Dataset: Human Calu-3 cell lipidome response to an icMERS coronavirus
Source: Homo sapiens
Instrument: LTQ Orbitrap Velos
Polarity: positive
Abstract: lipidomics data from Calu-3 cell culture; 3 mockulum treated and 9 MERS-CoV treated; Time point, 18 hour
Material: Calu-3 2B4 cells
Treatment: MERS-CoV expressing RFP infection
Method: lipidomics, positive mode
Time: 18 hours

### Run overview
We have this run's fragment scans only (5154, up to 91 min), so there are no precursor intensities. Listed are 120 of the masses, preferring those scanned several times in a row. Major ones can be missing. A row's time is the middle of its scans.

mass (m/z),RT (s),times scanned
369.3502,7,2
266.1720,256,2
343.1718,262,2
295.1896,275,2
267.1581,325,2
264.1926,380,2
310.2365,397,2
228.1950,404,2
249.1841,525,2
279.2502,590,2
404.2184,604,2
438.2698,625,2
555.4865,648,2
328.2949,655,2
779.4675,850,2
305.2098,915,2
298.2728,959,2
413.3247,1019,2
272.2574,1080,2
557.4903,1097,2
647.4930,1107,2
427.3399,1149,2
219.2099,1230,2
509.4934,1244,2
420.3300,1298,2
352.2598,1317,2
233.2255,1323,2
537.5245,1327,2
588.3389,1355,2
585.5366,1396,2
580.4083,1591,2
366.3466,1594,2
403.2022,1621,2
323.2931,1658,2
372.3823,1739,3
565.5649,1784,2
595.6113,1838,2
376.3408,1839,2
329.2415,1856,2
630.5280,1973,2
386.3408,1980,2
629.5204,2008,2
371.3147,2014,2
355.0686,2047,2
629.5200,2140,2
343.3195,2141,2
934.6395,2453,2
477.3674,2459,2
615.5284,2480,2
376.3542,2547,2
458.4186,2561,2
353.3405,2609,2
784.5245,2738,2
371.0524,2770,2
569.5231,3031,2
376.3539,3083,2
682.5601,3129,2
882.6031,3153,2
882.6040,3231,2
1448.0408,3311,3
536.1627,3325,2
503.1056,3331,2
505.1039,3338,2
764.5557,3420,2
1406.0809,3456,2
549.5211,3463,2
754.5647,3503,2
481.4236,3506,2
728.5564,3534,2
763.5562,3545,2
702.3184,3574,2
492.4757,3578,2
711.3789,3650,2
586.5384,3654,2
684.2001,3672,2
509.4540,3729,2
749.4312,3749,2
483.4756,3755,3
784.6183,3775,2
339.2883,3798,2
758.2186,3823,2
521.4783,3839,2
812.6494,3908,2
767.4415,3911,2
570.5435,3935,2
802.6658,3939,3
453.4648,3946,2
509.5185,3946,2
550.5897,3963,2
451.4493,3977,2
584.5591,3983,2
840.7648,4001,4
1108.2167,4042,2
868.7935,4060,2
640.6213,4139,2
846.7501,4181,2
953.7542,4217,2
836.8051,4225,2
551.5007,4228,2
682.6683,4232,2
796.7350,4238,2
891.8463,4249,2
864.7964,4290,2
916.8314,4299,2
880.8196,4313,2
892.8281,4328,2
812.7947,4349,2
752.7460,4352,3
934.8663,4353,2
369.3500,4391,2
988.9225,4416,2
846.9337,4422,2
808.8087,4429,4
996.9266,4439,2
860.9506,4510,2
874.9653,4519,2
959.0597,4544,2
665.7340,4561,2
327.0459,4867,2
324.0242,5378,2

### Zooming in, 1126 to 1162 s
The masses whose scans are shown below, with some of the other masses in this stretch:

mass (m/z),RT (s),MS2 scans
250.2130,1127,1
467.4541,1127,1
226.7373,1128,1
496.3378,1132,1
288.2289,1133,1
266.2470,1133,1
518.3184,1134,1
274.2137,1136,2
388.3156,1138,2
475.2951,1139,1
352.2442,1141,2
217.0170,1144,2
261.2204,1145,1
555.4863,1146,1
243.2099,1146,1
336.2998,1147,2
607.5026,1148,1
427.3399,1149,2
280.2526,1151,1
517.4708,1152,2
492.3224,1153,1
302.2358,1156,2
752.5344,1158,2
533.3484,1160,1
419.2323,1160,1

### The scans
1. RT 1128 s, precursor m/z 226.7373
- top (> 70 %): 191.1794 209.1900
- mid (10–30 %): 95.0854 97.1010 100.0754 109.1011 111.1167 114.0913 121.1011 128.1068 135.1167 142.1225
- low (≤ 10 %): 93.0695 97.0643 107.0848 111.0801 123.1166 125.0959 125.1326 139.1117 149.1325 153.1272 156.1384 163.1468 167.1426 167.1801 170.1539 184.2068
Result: No formula scored well. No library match.

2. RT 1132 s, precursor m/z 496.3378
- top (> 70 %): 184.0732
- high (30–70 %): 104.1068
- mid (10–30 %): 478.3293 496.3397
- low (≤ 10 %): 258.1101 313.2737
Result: Peaks explained: 478.3293 C24H49NO6P+, 313.2737 C19H37O3+, 184.0732 C5H15NO4P+, 104.1068 C5H14NO+. LPC 16:0, C24H50NO7P, [M+H]+; lysophosphatidylcholine by its class-specific fragments.

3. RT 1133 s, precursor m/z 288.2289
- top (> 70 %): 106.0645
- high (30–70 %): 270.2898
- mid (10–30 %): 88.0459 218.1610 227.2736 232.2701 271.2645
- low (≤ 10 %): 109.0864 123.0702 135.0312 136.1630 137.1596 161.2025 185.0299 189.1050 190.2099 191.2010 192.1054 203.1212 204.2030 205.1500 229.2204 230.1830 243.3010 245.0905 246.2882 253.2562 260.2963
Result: The ion is C17H31NNaO+. Another ion of the same compound would help confirm this. Much of the strong signal is not assigned to this ion.

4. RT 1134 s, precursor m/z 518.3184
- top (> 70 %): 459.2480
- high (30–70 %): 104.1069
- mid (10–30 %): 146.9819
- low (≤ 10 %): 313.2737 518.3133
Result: Elutes with scan 2, and the two masses fit one molecule, C24H50NO7P, as [M+H]+ there and [M+Na]+ here. Neutral losses: C3H9N to 459.2480. Fragment formulas: 459.2480 C21H41NaO7P+, 104.1069 C5H14NO+. Likely the lipid LPC 16:0 (C24H50NO7P, [M+Na]+). Confidence 0.73.

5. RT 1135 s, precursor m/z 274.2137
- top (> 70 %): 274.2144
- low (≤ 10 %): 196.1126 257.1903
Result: Tentative composition C16H29NNaO+. Another ion of the same compound would help confirm this.

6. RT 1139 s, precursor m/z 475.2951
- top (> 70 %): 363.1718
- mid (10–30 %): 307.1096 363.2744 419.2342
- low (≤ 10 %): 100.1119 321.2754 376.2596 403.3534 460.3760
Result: Neutral losses: C4H8 to 419.2342. [M+H]+ of C28H43O4P; best candidate, uncertain: bis(2,4-ditert-butylphenyl) hydrogen phosphate, CC(C)(C)c1ccc(OP(=O)(O)Oc2ccc(C(C)(C)C)cc2C(C)(C)C)c(C(C)(C)C)c1. A better scan would help confirm this. Confidence 0.53.
Possible structures for C28H43O4P [M+H]+ (probability): 0.53 bis(2,4-ditert-butylphenyl) hydrogen phosphate, CC(C)(C)c1ccc(OP(=O)(O)Oc2ccc(C(C)(C)C)cc2C(C)(C)C)c(C(C)(C)C)c1 | 0.47 not listed

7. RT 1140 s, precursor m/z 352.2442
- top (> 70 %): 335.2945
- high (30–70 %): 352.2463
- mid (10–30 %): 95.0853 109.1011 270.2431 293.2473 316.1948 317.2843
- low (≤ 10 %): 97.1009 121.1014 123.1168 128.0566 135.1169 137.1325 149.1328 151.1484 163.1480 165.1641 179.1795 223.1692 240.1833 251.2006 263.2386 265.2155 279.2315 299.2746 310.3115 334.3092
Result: Fragments with one fitting formula: 135.1169 C10H15+, 123.1168 C9H15+, 121.1014 C9H13+, 109.1011 C8H13+, 95.0853 C7H11+. No formula scored well. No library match.

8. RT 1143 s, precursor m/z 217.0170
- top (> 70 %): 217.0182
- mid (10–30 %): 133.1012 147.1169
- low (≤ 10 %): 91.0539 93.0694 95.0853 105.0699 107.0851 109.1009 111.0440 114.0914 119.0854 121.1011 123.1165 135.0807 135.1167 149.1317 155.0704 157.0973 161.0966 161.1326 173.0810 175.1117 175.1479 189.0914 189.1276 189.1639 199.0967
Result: Fragments with one fitting formula: 111.0440 C6H7O2+, 93.0694 C7H9+, 91.0539 C7H7+. No formula scored well. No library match.

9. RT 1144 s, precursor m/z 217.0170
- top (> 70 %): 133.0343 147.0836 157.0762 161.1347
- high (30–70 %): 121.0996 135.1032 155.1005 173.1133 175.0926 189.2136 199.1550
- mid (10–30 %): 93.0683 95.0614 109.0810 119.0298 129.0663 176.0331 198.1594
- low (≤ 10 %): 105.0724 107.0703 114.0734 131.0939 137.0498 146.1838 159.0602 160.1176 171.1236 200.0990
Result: No formula scored well. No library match.

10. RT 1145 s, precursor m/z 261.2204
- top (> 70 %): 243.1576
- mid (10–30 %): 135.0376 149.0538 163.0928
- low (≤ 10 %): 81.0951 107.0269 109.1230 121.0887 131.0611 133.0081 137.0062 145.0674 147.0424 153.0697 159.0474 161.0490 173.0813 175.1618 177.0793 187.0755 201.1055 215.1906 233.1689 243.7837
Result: The ion is C18H29O+. A better scan would help confirm this. Much of the strong signal is not assigned to this ion.

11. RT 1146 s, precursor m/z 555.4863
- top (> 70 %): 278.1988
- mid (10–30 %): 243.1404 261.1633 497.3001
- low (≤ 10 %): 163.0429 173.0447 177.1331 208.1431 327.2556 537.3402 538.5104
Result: Tentatively the lipid FA 18:3 amide (C18H31NO, [2M+H]+). Another ion of the same compound would help confirm this. Confidence 0.59.

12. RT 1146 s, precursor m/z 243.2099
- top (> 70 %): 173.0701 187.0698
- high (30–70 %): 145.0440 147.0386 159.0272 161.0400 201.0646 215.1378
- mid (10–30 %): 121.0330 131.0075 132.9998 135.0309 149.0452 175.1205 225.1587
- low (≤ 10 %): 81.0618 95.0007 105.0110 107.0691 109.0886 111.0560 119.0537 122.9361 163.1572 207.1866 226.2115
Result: The ion is C18H27+. A better scan would help confirm this. Much of the strong signal is not assigned to this ion.

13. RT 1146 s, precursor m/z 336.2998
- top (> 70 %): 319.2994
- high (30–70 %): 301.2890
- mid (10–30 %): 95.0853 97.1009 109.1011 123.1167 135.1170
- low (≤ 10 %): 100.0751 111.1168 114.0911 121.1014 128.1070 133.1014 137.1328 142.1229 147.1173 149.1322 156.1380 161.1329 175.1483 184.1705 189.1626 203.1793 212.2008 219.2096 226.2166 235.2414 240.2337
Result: Tentative composition C20H38N3O+. A better scan would help confirm this. Confidence 0.74.

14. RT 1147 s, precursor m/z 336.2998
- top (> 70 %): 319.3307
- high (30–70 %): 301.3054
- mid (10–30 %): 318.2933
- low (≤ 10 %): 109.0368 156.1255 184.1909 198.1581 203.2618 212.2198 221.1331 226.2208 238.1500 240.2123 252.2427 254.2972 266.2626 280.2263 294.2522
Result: Tentative composition C20H38N3O+. A better scan would help confirm this. Much of the strong signal is not assigned to this ion.

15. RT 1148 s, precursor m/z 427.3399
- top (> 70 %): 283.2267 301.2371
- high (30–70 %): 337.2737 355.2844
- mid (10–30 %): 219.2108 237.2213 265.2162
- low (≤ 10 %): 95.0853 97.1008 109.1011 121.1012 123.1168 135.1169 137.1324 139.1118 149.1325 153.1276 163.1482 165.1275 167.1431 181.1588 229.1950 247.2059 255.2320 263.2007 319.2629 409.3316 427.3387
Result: Assigned ions: 355.2844 C21H39O4+, 301.2371 C17H33O4+, 283.2267 C17H31O3+. Likely formula C25H46O5 ([M+H]+, ion C25H47O5+). Confidence 0.75.

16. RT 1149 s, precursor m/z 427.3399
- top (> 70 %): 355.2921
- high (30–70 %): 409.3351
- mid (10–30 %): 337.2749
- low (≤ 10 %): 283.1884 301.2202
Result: Tentative composition C25H47O5+. A better scan would help confirm this. Much of the strong signal is not assigned to this ion.

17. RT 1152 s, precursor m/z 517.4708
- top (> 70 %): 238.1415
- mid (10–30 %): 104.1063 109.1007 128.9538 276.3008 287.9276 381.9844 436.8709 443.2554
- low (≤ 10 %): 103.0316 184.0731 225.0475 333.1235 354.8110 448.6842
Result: Fragments with one fitting formula: 109.1007 C8H13+, 104.1063 C5H14NO+. No formula scored well. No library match.

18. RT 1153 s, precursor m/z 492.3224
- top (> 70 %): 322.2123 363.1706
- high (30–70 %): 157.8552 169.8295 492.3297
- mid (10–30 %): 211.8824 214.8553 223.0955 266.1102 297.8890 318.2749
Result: Tentative composition C28H47NO4P+. Another ion of the same compound would help confirm this.

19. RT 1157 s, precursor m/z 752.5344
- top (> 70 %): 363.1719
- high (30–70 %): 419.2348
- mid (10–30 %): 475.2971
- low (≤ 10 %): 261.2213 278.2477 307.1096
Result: Tentative formulas, best first: C46H75NO5P+ 0.13. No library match.

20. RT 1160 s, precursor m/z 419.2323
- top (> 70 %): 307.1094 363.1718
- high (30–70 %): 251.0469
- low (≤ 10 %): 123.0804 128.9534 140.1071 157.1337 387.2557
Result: Neutral losses: C4H8 to 363.1718. Peaks explained: 363.1718 C20H28O4P+, 307.1094 C16H20O4P+, 251.0469 C12H12O4P+. [M+H]+ of C24H35O4P; a weak lead is CC(C)(C)c1ccc(OP(=O)(O)Oc2ccccc2C(C)(C)C)c(C(C)(C)C)c1 or something close to it. Confidence 0.50.
Possible structures for C24H35O4P [M+H]+ (probability): 0.13 CC(C)(C)c1ccc(OP(=O)(O)Oc2ccccc2C(C)(C)C)c(C(C)(C)C)c1 | 0.05 CC(C)(C)c1ccc(OP(=O)(O)Oc2ccc(C(C)(C)C)cc2C(C)(C)C)cc1 (in silico) | 0.82 not listed

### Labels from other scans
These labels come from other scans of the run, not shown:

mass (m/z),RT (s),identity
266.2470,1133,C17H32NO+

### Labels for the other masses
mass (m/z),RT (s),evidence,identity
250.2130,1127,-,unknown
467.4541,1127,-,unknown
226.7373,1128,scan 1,unknown
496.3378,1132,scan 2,"LPC 16:0, C24H50NO7P [M+H]+"
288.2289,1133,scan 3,probably C17H31NNaO+ (the spectrum may be mixed)
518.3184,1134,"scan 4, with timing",probably [M+Na]+ of the molecule that gives 496.3378 (LPC 16:0)
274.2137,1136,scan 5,tentatively C16H29NNaO+
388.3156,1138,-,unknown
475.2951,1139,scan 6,"tentatively bis(2,4-ditert-butylphenyl) hydrogen phosphate, C28H43O4P [M+H]+, usually a lab contaminant"
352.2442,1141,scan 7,unknown
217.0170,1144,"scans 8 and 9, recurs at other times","unknown (perhaps background, or a peak's tail)"
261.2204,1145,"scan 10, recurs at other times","probably C18H29O+ (the spectrum may be mixed) (perhaps background, or a peak's tail)"
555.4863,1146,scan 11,"tentatively FA 18:3 amide, C18H31NO [2M+H]+"
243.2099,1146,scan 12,probably C18H27+ (the spectrum may be mixed)
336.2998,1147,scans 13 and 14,tentatively C20H38N3O+
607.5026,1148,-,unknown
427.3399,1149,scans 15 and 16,probably C25H46O5 [M+H]+
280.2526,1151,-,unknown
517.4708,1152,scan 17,unknown
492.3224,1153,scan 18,tentatively C28H47NO4P+
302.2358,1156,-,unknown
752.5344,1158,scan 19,unknown
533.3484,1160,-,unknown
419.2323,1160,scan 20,"tentatively CC(C)(C)c1ccc(OP(=O)(O)Oc2ccccc2C(C)(C)C)c(C(C)(C)C)c1 or an isomer, C24H35O4P [M+H]+, usually a lab contaminant"

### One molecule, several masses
- At 1132 s, 2 masses probably come from one molecule, LPC 16:0 (C24H50NO7P): 496.3378 [M+H]+ and 518.3184 [M+Na]+.